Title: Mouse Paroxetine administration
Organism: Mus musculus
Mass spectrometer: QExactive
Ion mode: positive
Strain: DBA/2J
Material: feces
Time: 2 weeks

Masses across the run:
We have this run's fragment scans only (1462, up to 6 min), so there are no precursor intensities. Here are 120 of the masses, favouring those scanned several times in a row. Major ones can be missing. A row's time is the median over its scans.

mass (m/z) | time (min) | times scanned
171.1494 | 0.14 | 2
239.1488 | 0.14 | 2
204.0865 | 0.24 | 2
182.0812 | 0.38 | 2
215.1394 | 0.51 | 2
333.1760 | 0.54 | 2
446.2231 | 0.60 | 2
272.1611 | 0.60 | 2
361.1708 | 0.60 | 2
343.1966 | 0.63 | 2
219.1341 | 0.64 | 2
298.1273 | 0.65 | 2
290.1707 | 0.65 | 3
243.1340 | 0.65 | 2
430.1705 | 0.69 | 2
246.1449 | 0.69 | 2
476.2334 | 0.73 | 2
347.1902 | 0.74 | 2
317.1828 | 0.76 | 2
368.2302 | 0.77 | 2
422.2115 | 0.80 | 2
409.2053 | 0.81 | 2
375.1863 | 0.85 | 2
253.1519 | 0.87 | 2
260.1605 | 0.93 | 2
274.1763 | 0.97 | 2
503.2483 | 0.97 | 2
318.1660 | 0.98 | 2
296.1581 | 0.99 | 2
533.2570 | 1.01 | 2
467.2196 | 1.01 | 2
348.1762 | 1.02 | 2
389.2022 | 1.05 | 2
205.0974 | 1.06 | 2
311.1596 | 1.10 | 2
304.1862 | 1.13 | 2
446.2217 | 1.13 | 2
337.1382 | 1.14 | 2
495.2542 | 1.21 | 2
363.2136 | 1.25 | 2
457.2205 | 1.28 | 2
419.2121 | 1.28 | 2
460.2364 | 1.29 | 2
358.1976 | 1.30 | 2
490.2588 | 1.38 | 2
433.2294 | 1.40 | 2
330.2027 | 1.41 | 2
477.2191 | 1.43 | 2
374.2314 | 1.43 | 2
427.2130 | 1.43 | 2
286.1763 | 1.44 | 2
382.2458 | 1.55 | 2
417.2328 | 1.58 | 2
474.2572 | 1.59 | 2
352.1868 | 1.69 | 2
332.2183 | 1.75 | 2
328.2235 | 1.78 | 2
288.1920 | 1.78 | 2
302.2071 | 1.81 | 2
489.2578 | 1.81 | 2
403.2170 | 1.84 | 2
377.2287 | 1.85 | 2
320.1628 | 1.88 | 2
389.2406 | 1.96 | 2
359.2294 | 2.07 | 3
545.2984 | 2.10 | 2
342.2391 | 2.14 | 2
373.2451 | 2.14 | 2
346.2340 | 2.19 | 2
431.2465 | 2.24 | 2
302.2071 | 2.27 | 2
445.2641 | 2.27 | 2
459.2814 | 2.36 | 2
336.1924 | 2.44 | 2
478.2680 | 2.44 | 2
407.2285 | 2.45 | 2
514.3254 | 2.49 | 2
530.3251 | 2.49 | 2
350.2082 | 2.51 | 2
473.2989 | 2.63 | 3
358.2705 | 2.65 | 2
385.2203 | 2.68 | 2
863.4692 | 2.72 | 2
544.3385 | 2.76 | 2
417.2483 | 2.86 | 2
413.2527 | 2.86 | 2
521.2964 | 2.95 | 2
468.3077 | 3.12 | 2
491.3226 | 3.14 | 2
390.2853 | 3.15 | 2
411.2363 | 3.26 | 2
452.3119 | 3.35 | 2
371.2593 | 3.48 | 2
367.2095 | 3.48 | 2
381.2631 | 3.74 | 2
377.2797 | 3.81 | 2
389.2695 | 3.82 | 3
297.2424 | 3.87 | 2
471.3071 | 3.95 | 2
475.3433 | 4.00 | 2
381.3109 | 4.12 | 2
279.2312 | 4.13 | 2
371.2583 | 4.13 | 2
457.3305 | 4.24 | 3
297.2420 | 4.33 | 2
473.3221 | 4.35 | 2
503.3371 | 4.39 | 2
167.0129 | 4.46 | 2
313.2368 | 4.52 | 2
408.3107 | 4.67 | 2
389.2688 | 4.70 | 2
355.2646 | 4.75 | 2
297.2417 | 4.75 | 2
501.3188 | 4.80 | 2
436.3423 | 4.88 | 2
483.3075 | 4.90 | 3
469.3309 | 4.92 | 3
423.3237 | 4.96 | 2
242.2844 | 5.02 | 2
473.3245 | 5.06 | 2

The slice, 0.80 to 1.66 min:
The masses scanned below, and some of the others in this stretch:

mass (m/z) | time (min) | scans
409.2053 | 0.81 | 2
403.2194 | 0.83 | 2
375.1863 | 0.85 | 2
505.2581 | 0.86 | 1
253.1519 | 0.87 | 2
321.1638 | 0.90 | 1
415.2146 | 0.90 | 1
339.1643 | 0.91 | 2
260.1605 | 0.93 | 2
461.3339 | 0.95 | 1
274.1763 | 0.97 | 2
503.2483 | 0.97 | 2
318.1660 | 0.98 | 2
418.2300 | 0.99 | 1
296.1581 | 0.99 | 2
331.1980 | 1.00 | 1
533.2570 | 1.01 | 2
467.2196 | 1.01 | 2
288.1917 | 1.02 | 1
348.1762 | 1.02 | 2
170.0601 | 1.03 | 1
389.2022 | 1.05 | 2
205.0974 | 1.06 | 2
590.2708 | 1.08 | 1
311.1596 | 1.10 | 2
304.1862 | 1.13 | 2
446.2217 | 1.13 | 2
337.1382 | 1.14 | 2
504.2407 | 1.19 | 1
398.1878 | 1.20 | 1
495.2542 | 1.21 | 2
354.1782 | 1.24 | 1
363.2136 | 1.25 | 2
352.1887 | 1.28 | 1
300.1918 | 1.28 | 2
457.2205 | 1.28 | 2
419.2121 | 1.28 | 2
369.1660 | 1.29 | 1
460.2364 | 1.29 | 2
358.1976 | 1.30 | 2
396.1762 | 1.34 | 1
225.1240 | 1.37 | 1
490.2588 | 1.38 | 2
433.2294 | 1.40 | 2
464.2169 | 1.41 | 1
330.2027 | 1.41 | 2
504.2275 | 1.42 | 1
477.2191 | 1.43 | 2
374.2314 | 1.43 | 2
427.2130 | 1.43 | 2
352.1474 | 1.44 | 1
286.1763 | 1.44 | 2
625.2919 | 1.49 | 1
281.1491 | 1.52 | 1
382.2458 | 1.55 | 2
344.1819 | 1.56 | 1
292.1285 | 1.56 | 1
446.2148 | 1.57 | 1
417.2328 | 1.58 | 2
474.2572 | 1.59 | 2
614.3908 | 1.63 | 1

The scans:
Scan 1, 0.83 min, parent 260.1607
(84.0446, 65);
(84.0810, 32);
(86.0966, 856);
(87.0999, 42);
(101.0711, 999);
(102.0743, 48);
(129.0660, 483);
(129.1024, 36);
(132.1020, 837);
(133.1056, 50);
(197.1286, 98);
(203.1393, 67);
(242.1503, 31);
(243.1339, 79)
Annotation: C11H22N3O4+; most likely C11H21N3O4 as [M+H]+. No structure assigned. Confidence 1.00. Class: Carboxylic acids and derivatives.
Peak assignments: 243.1339 = C11H19N2O4+ (loss of NH3) | 203.1393 = C9H19N2O3+ (loss of C2H3NO) | 197.1286 = C10H17N2O2+ (loss of CH5NO2) | 132.1020 = C6H14NO2+ | 129.0660 = C5H9N2O2+ | 101.0711 = C4H9N2O+ | 86.0966 = C5H12N+ | 84.0446 = C4H6NO+

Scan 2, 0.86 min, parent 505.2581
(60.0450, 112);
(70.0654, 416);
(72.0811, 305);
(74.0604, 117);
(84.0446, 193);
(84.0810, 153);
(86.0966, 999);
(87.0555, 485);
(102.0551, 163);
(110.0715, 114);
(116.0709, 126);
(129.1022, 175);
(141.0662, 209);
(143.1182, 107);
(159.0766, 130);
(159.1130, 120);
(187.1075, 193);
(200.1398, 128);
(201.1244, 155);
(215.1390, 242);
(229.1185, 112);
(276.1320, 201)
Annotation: Small ions: 159.0766 C6H11N2O3+, 143.1182 C7H15N2O+, 116.0709 C5H10NO2+, 102.0551 C4H8NO2+, 87.0555 C3H7N2O+, 86.0966 C5H12N+, 84.0810 C5H10N+, 84.0446 C4H6NO+, 74.0604 C3H8NO+, 72.0811 C4H10N+, 70.0654 C4H8N+, 60.0450 C2H6NO+. Often a marker: 86.0966 (leucine or isoleucine immonium), 84.0810 (lysine or pipecolate immonium), 84.0446 (glutamate or glutamine fragment); isomers are possible.

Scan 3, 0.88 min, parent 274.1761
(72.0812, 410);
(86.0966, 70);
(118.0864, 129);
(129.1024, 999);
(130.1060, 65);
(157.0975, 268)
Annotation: C12H24N3O4+; most likely C12H23N3O4 as [M+H]+. No structure assigned. Confidence 1.00.
Peak assignments: 157.0975 = C7H13N2O2+ | 129.1024 = C6H13N2O+ | 118.0864 = C5H12NO2+ | 86.0966 = C5H12N+ | 72.0812 = C4H10N+
Structure candidates for C12H23N3O4 [M+H]+, most likely first: Gly-Val-Val, CC(C)C(NC(=O)C(NC(=O)CN)C(C)C)C(=O)O 0.45 | Val-Gly-Val, CC(C)C(N)C(=O)NCC(=O)NC(C(=O)O)C(C)C 0.05 | not listed 0.50

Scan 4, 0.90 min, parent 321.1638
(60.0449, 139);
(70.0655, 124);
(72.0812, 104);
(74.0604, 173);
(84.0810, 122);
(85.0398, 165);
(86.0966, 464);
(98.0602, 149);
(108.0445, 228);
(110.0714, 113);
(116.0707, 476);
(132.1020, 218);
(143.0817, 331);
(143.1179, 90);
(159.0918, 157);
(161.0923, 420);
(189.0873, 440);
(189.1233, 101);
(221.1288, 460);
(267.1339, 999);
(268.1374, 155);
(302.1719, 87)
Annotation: Tentative composition C13H25N2O7+. This scan alone may not settle the call. Confidence 0.72.
Peak assignments: 267.1339 = C13H19N2O4+ (loss of 3 H2O) | 221.1288 = C12H17N2O2+ | 189.1233 = C8H17N2O3+ | 189.0873 = C7H13N2O4+ | 161.0923 = C6H13N2O3+ | 159.0918 = C10H11N2+ | 143.1179 = C7H15N2O+ | 143.0817 = C6H11N2O2+ | 132.1020 = C6H14NO2+ | 116.0707 = C5H10NO2+ | 108.0445 = C6H6NO+ | 98.0602 = C5H8NO+ | 86.0966 = C5H12N+ | 85.0398 = C3H5N2O+ | 84.0810 = C5H10N+ | 74.0604 = C3H8NO+ | 72.0812 = C4H10N+ | 70.0655 = C4H8N+ | 60.0449 = C2H6NO+

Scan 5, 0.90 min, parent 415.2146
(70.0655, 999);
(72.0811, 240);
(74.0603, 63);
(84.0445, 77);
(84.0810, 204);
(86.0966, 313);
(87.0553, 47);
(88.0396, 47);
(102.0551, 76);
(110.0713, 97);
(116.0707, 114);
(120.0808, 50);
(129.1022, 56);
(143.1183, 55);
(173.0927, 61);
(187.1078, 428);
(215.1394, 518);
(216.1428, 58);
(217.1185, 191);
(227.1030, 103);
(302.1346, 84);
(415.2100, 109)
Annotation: Small ions: 143.1183 C7H15N2O+, 116.0707 C5H10NO2+, 102.0551 C4H8NO2+, 86.0966 C5H12N+, 84.0810 C5H10N+, 84.0445 C4H6NO+, 74.0603 C3H8NO+, 72.0811 C4H10N+, 70.0655 C4H8N+. Often a marker: 86.0966 (leucine or isoleucine immonium), 84.0810 (lysine or pipecolate immonium), 70.0655 (proline immonium); isomers are possible.

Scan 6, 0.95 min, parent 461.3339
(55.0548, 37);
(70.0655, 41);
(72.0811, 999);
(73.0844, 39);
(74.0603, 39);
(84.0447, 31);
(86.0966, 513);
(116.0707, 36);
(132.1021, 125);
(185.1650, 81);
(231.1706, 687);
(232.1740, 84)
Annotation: The ion is C22H45N4O6+. Confidence 0.98. Class: Carboxylic acids and derivatives.
Peak assignments: 231.1706 = C11H23N2O3+ | 185.1650 = C10H21N2O+ | 132.1021 = C6H14NO2+ | 86.0966 = C5H12N+ | 72.0811 = C4H10N+ | 70.0655 = C4H8N+

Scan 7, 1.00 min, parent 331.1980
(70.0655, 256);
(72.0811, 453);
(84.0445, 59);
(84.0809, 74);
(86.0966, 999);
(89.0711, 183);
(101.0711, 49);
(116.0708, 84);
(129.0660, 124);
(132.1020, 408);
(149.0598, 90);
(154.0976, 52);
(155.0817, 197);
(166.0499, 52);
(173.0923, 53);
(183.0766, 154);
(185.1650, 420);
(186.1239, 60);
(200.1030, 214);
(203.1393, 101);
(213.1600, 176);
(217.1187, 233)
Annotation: C14H27N4O5+; most likely C14H26N4O5 as [M+H]+. No structure assigned. Confidence 0.93.
Peak assignments: 217.1187 = C9H17N2O4+ | 213.1600 = C11H21N2O2+ | 203.1393 = C9H19N2O3+ | 200.1030 = C8H14N3O3+ | 186.1239 = C8H16N3O2+ | 185.1650 = C10H21N2O+ | 183.0766 = C8H11N2O3+ | 173.0923 = C7H13N2O3+ | 166.0499 = C8H8NO3+ | 155.0817 = C7H11N2O2+ | 154.0976 = C7H12N3O+ | 149.0598 = C9H9O2+ | 132.1020 = C6H14NO2+ | 129.0660 = C5H9N2O2+ | 116.0708 = C5H10NO2+ | 101.0711 = C4H9N2O+ | 89.0711 = C3H9N2O+ | 86.0966 = C5H12N+ | 84.0809 = C5H10N+ | 84.0445 = C4H6NO+ | 72.0811 = C4H10N+ | 70.0655 = C4H8N+
Structure candidates for C14H26N4O5 [M+H]+, most likely first: Gln-Ala-Ile, CCC(C)C(NC(=O)C(C)NC(=O)C(N)CCC(N)=O)C(=O)O 0.06 | Gln-Ala-Leu, CC(C)CC(NC(=O)C(C)NC(=O)C(N)CCC(N)=O)C(=O)O 0.05 | not listed 0.89

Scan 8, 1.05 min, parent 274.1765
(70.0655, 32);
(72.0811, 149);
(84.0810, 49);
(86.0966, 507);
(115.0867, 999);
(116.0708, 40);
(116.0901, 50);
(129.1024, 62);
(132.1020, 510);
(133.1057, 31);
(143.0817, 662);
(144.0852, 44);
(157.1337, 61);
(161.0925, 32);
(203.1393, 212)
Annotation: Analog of Ala-Ala-Ala (CC(N)C(=O)NC(C)C(=O)NC(C)C(=O)O); mass difference +42.0470, +C3H6. Formula C12H23N3O4, [M+H]+. Treat the relationship as a lead only.
Peak assignments: 203.1393 = C9H19N2O3+ (loss of C3H5NO) | 161.0925 = C6H13N2O3+ | 157.1337 = C8H17N2O+ | 143.0817 = C6H11N2O2+ | 132.1020 = C6H14NO2+ | 115.0867 = C5H11N2O+

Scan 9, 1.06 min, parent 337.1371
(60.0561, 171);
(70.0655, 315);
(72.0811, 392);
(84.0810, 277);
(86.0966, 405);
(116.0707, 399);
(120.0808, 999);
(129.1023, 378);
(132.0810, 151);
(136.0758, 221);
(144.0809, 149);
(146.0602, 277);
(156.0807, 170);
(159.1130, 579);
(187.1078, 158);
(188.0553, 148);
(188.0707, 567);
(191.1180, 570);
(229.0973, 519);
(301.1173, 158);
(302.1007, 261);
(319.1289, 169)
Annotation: C16H21N2O6+; most likely C16H20N2O6 as [M+H]+. No structure assigned. Confidence 0.89.
Peak assignments: 319.1289 = C16H19N2O5+ (loss of H2O) | 302.1007 = C16H16NO5+ (loss of H2O + NH3) | 301.1173 = C16H17N2O4+ (loss of 2 H2O) | 229.0973 = C13H13N2O2+ | 191.1180 = C11H15N2O+ | 188.0707 = C11H10NO2+ | 188.0553 = C7H10NO5+ | 187.1078 = C8H15N2O3+ | 159.1130 = C7H15N2O2+ | 156.0807 = C11H10N+ | 146.0602 = C9H8NO+ | 144.0809 = C10H10N+ | 136.0758 = C8H10NO+ | 132.0810 = C9H10N+ | 129.1023 = C6H13N2O+ | 116.0707 = C5H10NO2+ | 86.0966 = C5H12N+ | 84.0810 = C5H10N+ | 72.0811 = C4H10N+ | 70.0655 = C4H8N+

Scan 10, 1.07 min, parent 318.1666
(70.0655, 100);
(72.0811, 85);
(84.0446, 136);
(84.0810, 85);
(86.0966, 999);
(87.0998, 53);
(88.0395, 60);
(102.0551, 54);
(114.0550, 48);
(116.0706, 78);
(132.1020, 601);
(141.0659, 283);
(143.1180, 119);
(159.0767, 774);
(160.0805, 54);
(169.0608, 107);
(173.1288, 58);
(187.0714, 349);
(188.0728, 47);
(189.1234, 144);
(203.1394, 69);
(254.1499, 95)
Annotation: C13H24N3O6+; most likely C13H23N3O6 as [M+H]+. No structure assigned. Confidence 0.96. Class: Carboxylic acids and derivatives.
Peak assignments: 254.1499 = C12H20N3O3+ (loss of CH2O2 + H2O) | 203.1394 = C9H19N2O3+ | 189.1234 = C8H17N2O3+ | 187.0714 = C7H11N2O4+ | 173.1288 = C8H17N2O2+ | 169.0608 = C7H9N2O3+ | 159.0767 = C6H11N2O3+ | 143.1180 = C7H15N2O+ | 141.0659 = C6H9N2O2+ | 132.1020 = C6H14NO2+ | 116.0706 = C5H10NO2+ | 114.0550 = C5H8NO2+ | 102.0551 = C4H8NO2+ | 88.0395 = C3H6NO2+ | 86.0966 = C5H12N+ | 84.0810 = C5H10N+ | 84.0446 = C4H6NO+ | 72.0811 = C4H10N+ | 70.0655 = C4H8N+
Structure candidates for C13H23N3O6 [M+H]+, most likely first: Glu-Gly-Leu, CC(C)CC(NC(=O)CNC(=O)C(N)CCC(=O)O)C(=O)O 0.16 | Glu-Gly-Ile, CCC(C)C(NC(=O)CNC(=O)C(N)CCC(=O)O)C(=O)O 0.08 | not listed 0.76

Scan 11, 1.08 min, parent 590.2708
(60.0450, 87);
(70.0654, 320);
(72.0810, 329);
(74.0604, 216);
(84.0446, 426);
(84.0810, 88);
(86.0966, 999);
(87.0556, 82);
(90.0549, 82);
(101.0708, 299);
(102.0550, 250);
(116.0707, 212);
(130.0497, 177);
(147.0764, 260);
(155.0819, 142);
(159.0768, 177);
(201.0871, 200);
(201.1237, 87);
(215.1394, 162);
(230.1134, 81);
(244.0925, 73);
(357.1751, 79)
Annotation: Small ions: 147.0764 C5H11N2O3+, 130.0497 C5H8NO3+, 116.0707 C5H10NO2+, 102.0550 C4H8NO2+, 101.0708 C4H9N2O+, 90.0549 C3H8NO2+, 87.0556 C3H7N2O+, 86.0966 C5H12N+, 84.0810 C5H10N+, 84.0446 C4H6NO+, 74.0604 C3H8NO+, 72.0810 C4H10N+, 70.0654 C4H8N+, 60.0450 C2H6NO+. Often a marker: 86.0966 (leucine or isoleucine immonium), 84.0446 (glutamate or glutamine fragment), 70.0654 (proline immonium); isomers are possible.

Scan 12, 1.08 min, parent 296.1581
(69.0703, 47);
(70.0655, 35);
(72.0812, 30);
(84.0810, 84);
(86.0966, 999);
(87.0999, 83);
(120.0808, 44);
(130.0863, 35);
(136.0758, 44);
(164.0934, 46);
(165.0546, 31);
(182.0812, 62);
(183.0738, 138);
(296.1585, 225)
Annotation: Comes out with scan 3, and the two masses fit one molecule, C12H23N3O4, as [M+H]+ there and [M+Na]+ here. That would make the ion C12H23N3NaO4+.
Peak assignments: 296.1585 = C12H23N3NaO4+ (precursor) | 183.0738 = C6H12N2NaO3+ | 182.0812 = C9H12NO3+ | 136.0758 = C8H10NO+ | 86.0966 = C5H12N+ | 84.0810 = C5H10N+ | 69.0703 = C5H9+

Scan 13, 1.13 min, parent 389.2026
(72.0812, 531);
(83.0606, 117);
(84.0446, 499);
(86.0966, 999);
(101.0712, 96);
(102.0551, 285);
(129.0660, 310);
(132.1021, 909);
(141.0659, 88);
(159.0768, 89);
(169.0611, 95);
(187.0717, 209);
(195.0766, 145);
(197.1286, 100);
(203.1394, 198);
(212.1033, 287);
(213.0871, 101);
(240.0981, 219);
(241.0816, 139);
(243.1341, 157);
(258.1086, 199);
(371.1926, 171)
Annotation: C16H29N4O7+; most likely C16H28N4O7 as [M+H]+. No structure assigned. Confidence 0.98.
Peak assignments: 371.1926 = C16H27N4O6+ (loss of H2O) | 258.1086 = C10H16N3O5+ | 243.1341 = C11H19N2O4+ | 241.0816 = C10H13N2O5+ | 240.0981 = C10H14N3O4+ | 213.0871 = C9H13N2O4+ | 212.1033 = C9H14N3O3+ | 203.1394 = C9H19N2O3+ | 197.1286 = C10H17N2O2+ | 195.0766 = C9H11N2O3+ | 187.0717 = C7H11N2O4+ | 169.0611 = C7H9N2O3+ | 159.0768 = C6H11N2O3+ | 141.0659 = C6H9N2O2+ | 132.1021 = C6H14NO2+ | 129.0660 = C5H9N2O2+ | 102.0551 = C4H8NO2+ | 101.0712 = C4H9N2O+ | 86.0966 = C5H12N+ | 84.0446 = C4H6NO+ | 83.0606 = C4H7N2+ | 72.0812 = C4H10N+
Structure candidates for C16H28N4O7 [M+H]+, most likely first: Gln-Glu-Ile, CCC(C)C(NC(=O)C(CCC(=O)O)NC(=O)C(N)CCC(N)=O)C(=O)O 0.06 | Glu-Gln-Ile, CCC(C)C(NC(=O)C(CCC(N)=O)NC(=O)C(N)CCC(=O)O)C(=O)O 0.04 | not listed 0.90

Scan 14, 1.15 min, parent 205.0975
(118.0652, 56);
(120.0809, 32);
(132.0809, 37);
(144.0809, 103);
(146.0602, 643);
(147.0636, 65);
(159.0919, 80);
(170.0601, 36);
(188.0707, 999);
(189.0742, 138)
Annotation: [M+H]+ of Tryptophan (C11H12N2O2); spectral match. c1cccc2c(CC(N)C(=O)O)c[nH]c12 The spectrum does not separate it from O=C(O)CNCc1c[nH]c2ccccc12. (Organoheterocyclic compounds / Indoles and derivatives).
Peak assignments: 188.0707 = C11H10NO2+ (loss of NH3) | 170.0601 = C11H8NO+ (loss of H2O + NH3) | 159.0919 = C10H11N2+ (loss of CH2O2) | 146.0602 = C9H8NO+ (loss of C2H5NO) | 144.0809 = C10H10N+ (loss of CH3NO2) | 132.0809 = C9H10N+ (loss of C2H3NO2) | 118.0652 = C8H8N+ (loss of C3H5NO2)

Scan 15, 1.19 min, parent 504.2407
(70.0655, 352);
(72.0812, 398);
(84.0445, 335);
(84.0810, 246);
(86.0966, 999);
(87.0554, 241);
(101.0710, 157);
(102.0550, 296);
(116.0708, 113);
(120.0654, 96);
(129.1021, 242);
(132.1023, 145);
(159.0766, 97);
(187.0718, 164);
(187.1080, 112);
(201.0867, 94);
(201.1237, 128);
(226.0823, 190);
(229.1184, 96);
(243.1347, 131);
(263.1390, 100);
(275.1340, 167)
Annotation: Small ions: 159.0766 C6H11N2O3+, 132.1023 C6H14NO2+, 116.0708 C5H10NO2+, 102.0550 C4H8NO2+, 101.0710 C4H9N2O+, 87.0554 C3H7N2O+, 86.0966 C5H12N+, 84.0810 C5H10N+, 84.0445 C4H6NO+, 72.0812 C4H10N+, 70.0655 C4H8N+. Often a marker: 86.0966 (leucine or isoleucine immonium), 84.0810 (lysine or pipecolate immonium), 84.0445 (glutamate or glutamine fragment); isomers are possible.

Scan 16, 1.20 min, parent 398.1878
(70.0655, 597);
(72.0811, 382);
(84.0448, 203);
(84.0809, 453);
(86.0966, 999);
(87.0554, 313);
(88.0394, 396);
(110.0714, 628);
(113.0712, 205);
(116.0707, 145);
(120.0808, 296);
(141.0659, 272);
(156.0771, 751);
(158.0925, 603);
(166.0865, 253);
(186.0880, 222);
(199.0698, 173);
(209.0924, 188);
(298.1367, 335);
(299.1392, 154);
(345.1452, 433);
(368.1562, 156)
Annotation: Small ions: 141.0659 C6H9N2O2+, 116.0707 C5H10NO2+, 113.0712 C5H9N2O+, 88.0394 C3H6NO2+, 87.0554 C3H7N2O+, 86.0966 C5H12N+, 84.0809 C5H10N+, 84.0448 C4H6NO+, 72.0811 C4H10N+, 70.0655 C4H8N+. Often a marker: 86.0966 (leucine or isoleucine immonium), 84.0809 (lysine or pipecolate immonium), 84.0448 (glutamate or glutamine fragment); isomers are possible.

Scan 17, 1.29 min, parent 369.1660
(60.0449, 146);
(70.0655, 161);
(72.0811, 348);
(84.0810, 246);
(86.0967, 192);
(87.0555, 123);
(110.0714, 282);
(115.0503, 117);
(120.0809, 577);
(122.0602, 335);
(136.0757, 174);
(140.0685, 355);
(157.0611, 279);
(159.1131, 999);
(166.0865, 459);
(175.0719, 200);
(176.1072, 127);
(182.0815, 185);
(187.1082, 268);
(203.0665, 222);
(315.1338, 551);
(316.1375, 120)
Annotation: Formula candidates: C17H25N2O7+ 0.35. Neutral losses: 3 H2O to 315.1338, C8H13NO5 to 166.0865. Small ions: 115.0503 C4H7N2O2+, 87.0555 C3H7N2O+, 86.0967 C5H12N+, 84.0810 C5H10N+, 72.0811 C4H10N+, 70.0655 C4H8N+, 60.0449 C2H6NO+. Often a marker: 86.0967 (leucine or isoleucine immonium), 84.0810 (lysine or pipecolate immonium), 70.0655 (proline immonium); isomers are possible.

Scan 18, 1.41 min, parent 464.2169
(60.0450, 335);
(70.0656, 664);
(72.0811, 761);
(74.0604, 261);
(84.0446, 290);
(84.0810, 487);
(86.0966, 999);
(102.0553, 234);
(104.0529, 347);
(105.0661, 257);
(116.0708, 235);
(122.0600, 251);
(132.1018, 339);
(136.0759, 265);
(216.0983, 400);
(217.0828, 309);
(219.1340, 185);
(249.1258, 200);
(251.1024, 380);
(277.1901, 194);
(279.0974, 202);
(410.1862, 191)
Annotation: Formula candidates: C26H30N3O5+ 0.10. Neutral losses: 3 H2O to 410.1862. Small ions: 116.0708 C5H10NO2+, 105.0661 C3H9N2O2+, 102.0553 C4H8NO2+, 86.0966 C5H12N+, 84.0810 C5H10N+, 84.0446 C4H6NO+, 74.0604 C3H8NO+, 72.0811 C4H10N+, 70.0656 C4H8N+, 60.0450 C2H6NO+. Often a marker: 86.0966 (leucine or isoleucine immonium), 84.0810 (lysine or pipecolate immonium), 84.0446 (glutamate or glutamine fragment); isomers are possible.

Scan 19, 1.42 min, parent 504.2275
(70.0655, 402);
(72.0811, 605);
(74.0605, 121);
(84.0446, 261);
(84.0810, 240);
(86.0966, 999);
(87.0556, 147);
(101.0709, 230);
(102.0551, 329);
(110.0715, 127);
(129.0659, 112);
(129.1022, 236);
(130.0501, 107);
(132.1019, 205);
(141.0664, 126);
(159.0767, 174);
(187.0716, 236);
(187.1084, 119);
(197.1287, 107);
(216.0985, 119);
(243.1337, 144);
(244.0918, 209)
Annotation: Tentative composition C20H34N5O10+. Confidence 0.75.
Peak assignments: 244.0918 = C9H14N3O5+ | 243.1337 = C11H19N2O4+ | 216.0985 = C8H14N3O4+ | 197.1287 = C10H17N2O2+ | 187.1084 = C8H15N2O3+ | 187.0716 = C7H11N2O4+ | 159.0767 = C6H11N2O3+ | 141.0664 = C6H9N2O2+ | 132.1019 = C6H14NO2+ | 130.0501 = C5H8NO3+ | 129.1022 = C6H13N2O+ | 129.0659 = C5H9N2O2+ | 110.0715 = C5H8N3+ | 102.0551 = C4H8NO2+ | 101.0709 = C4H9N2O+ | 87.0556 = C3H7N2O+ | 86.0966 = C5H12N+ | 84.0810 = C5H10N+ | 84.0446 = C4H6NO+ | 74.0605 = C3H8NO+ | 72.0811 = C4H10N+ | 70.0655 = C4H8N+

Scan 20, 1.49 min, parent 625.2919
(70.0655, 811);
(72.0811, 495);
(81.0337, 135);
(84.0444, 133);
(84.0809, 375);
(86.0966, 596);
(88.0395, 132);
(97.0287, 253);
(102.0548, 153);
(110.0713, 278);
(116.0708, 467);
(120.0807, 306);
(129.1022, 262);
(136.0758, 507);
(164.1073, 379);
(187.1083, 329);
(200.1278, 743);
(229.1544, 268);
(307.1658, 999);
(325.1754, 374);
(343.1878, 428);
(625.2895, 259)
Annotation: Small ions: 116.0708 C5H10NO2+, 102.0548 C4H8NO2+, 97.0287 C5H5O2+, 88.0395 C3H6NO2+, 86.0966 C5H12N+, 84.0809 C5H10N+, 84.0444 C4H6NO+, 72.0811 C4H10N+, 70.0655 C4H8N+. Often a marker: 86.0966 (leucine or isoleucine immonium), 84.0809 (lysine or pipecolate immonium), 70.0655 (proline immonium); isomers are possible.

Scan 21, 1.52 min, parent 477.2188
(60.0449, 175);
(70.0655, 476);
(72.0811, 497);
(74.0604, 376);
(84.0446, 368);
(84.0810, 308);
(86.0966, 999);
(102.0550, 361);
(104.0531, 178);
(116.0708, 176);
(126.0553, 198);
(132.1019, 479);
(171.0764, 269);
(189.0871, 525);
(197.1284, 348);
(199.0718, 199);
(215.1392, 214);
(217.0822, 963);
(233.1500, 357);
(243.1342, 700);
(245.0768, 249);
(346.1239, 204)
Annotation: Tentative composition C19H33N4O10+. Confidence 0.65.
Peak assignments: 346.1239 = C13H20N3O8+ | 245.0768 = C9H13N2O6+ | 243.1342 = C11H19N2O4+ | 233.1500 = C10H21N2O4+ | 217.0822 = C8H13N2O5+ | 215.1392 = C10H19N2O3+ | 199.0718 = C8H11N2O4+ | 197.1284 = C10H17N2O2+ | 189.0871 = C7H13N2O4+ | 171.0764 = C7H11N2O3+ | 132.1019 = C6H14NO2+ | 126.0553 = C6H8NO2+ | 116.0708 = C5H10NO2+ | 102.0550 = C4H8NO2+ | 86.0966 = C5H12N+ | 84.0810 = C5H10N+ | 84.0446 = C4H6NO+ | 74.0604 = C3H8NO+ | 72.0811 = C4H10N+ | 70.0655 = C4H8N+ | 60.0449 = C2H6NO+

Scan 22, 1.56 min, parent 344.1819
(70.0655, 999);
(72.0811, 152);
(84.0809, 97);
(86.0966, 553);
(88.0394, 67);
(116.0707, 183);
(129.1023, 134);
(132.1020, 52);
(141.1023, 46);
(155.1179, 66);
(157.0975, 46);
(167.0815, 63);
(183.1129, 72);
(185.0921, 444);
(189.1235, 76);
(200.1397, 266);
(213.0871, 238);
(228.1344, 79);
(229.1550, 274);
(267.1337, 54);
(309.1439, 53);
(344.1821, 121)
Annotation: Tentatively Asp-Pro-Ile, CCC(C)C(NC(=O)C1CCCN1C(=O)C(N)CC(=O)O)C(=O)O or a related isomer (C15H25N3O6, [M+H]+). Confidence 0.52.
Peak assignments: 344.1821 = C15H26N3O6+ (precursor) | 309.1439 = C15H21N2O5+ (loss of H2O + NH3) | 267.1337 = C13H19N2O4+ (loss of C2H7NO2) | 229.1550 = C11H21N2O3+ | 228.1344 = C10H18N3O3+ | 213.0871 = C9H13N2O4+ | 200.1397 = C9H18N3O2+ | 189.1235 = C8H17N2O3+ | 185.0921 = C8H13N2O3+ | 183.1129 = C9H15N2O2+ | 167.0815 = C8H11N2O2+ | 157.0975 = C7H13N2O2+ | 155.1179 = C8H15N2O+ | 141.1023 = C7H13N2O+ | 132.1020 = C6H14NO2+ | 129.1023 = C6H13N2O+ | 116.0707 = C5H10NO2+ | 88.0394 = C3H6NO2+ | 86.0966 = C5H12N+ | 84.0809 = C5H10N+ | 72.0811 = C4H10N+ | 70.0655 = C4H8N+
Structure candidates for C15H25N3O6 [M+H]+, most likely first: Asp-Pro-Ile, CCC(C)C(NC(=O)C1CCCN1C(=O)C(N)CC(=O)O)C(=O)O 0.24 | Asp-Pro-Leu, CC(C)CC(NC(=O)C1CCCN1C(=O)C(N)CC(=O)O)C(=O)O 0.16 | not listed 0.60

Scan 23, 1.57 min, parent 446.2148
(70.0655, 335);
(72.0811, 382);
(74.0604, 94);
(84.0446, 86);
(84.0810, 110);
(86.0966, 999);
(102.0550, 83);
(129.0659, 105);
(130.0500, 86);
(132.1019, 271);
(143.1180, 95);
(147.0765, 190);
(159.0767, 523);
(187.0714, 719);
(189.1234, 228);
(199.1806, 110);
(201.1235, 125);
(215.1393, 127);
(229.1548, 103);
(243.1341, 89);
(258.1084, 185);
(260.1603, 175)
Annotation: Tentative composition C19H32N3O9+. Another ion of the same compound would help confirm this. Confidence 0.54.
Peak assignments: 260.1603 = C11H22N3O4+ | 258.1084 = C10H16N3O5+ | 243.1341 = C11H19N2O4+ | 229.1548 = C11H21N2O3+ | 215.1393 = C10H19N2O3+ | 201.1235 = C9H17N2O3+ | 199.1806 = C11H23N2O+ | 189.1234 = C8H17N2O3+ | 187.0714 = C7H11N2O4+ | 159.0767 = C6H11N2O3+ | 147.0765 = C5H11N2O3+ | 143.1180 = C7H15N2O+ | 132.1019 = C6H14NO2+ | 130.0500 = C5H8NO3+ | 129.0659 = C5H9N2O2+ | 102.0550 = C4H8NO2+ | 86.0966 = C5H12N+ | 84.0810 = C5H10N+ | 84.0446 = C4H6NO+ | 74.0604 = C3H8NO+ | 72.0811 = C4H10N+ | 70.0655 = C4H8N+

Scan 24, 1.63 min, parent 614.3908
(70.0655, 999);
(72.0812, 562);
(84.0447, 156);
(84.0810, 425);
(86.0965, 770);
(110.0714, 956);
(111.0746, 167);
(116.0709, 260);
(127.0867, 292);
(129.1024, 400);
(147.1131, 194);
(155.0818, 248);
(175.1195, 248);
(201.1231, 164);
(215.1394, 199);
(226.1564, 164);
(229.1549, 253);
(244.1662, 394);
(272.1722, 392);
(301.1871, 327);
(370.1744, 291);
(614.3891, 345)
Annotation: Tentative composition C28H52N7O8+. This scan alone may not settle the call. Confidence 0.73.
Peak assignments: 614.3891 = C28H52N7O8+ (precursor) | 301.1871 = C13H25N4O4+ | 272.1722 = C11H22N5O3+ | 244.1662 = C11H22N3O3+ | 229.1549 = C11H21N2O3+ | 215.1394 = C10H19N2O3+ | 201.1231 = C9H17N2O3+ | 175.1195 = C6H15N4O2+ | 155.0818 = C7H11N2O2+ | 147.1131 = C6H15N2O2+ | 129.1024 = C6H13N2O+ | 127.0867 = C6H11N2O+ | 116.0709 = C5H10NO2+ | 110.0714 = C5H8N3+ | 86.0965 = C5H12N+ | 84.0810 = C5H10N+ | 84.0447 = C4H6NO+ | 72.0812 = C4H10N+ | 70.0655 = C4H8N+

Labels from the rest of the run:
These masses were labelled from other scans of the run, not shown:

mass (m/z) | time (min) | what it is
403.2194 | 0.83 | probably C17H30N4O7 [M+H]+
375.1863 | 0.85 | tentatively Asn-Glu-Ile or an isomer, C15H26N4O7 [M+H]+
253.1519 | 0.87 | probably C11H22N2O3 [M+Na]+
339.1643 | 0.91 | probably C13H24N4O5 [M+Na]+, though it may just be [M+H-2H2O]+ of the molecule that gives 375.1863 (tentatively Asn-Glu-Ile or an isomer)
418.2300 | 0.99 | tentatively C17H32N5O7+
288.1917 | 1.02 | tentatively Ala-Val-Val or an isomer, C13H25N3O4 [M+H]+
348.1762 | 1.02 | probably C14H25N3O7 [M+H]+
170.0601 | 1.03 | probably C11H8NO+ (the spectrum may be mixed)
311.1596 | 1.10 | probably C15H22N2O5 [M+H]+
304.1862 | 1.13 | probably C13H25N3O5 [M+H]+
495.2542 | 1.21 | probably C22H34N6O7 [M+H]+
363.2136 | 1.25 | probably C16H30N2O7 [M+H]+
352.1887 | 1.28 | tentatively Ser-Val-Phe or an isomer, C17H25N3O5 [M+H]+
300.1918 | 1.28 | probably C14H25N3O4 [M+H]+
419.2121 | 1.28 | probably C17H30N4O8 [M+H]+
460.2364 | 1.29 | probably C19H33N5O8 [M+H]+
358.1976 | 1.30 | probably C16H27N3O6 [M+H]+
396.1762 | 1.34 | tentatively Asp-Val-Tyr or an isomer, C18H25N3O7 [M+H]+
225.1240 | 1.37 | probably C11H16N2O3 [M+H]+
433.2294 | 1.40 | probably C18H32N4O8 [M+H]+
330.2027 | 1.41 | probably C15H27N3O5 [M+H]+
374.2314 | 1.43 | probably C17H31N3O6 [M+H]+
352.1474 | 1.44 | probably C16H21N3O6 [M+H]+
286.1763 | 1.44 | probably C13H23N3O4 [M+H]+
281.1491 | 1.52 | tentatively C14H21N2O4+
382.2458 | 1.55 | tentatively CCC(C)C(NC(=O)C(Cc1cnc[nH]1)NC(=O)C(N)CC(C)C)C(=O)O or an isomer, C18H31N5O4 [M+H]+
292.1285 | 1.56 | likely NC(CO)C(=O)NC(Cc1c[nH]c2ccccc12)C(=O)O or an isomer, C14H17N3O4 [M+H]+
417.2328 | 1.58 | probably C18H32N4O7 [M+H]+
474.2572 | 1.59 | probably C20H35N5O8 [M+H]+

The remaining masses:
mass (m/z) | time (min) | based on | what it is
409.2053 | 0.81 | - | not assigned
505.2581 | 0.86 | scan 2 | not assigned
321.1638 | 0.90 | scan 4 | tentatively C13H25N2O7+
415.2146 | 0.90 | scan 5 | not assigned
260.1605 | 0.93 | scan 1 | probably C11H21N3O4 [M+H]+
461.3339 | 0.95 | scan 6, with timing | probably [2M+H]+ of the molecule that gives 253.1519 (C11H22N2O3)
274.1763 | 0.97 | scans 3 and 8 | probably C12H23N3O4 [M+H]+
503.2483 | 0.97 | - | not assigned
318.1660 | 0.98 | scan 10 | probably C13H23N3O6 [M+H]+
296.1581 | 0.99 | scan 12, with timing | probably [M+Na]+ of the molecule that gives 274.1763 (C12H23N3O4)
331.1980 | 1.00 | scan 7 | probably C14H26N4O5 [M+H]+
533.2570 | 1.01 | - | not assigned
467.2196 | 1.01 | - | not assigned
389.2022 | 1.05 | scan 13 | probably C16H28N4O7 [M+H]+
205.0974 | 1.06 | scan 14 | putatively Tryptophan or an isomer, C11H12N2O2 [M+H]+
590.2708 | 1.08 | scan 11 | not assigned
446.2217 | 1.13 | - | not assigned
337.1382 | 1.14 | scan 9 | probably C16H20N2O6 [M+H]+
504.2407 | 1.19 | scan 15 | not assigned
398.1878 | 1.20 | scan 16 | not assigned
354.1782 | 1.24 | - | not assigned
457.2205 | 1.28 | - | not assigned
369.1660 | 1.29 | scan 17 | not assigned
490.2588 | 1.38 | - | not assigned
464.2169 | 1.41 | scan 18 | not assigned
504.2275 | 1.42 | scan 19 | tentatively C20H34N5O10+
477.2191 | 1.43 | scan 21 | tentatively C19H33N4O10+
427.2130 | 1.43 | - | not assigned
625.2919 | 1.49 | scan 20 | not assigned
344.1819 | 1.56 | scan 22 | tentatively Asp-Pro-Ile or an isomer, C15H25N3O6 [M+H]+
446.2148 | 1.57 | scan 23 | tentatively C19H32N3O9+
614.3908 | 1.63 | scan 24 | tentatively C28H52N7O8+

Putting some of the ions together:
- At 0.87 min, 2 masses probably come from one molecule, C11H22N2O3: 253.1519 [M+Na]+ and 461.3339 [2M+H]+.
- At 0.97 min, 2 masses probably come from one molecule, C12H23N3O4: 274.1763 [M+H]+ and 296.1581 [M+Na]+.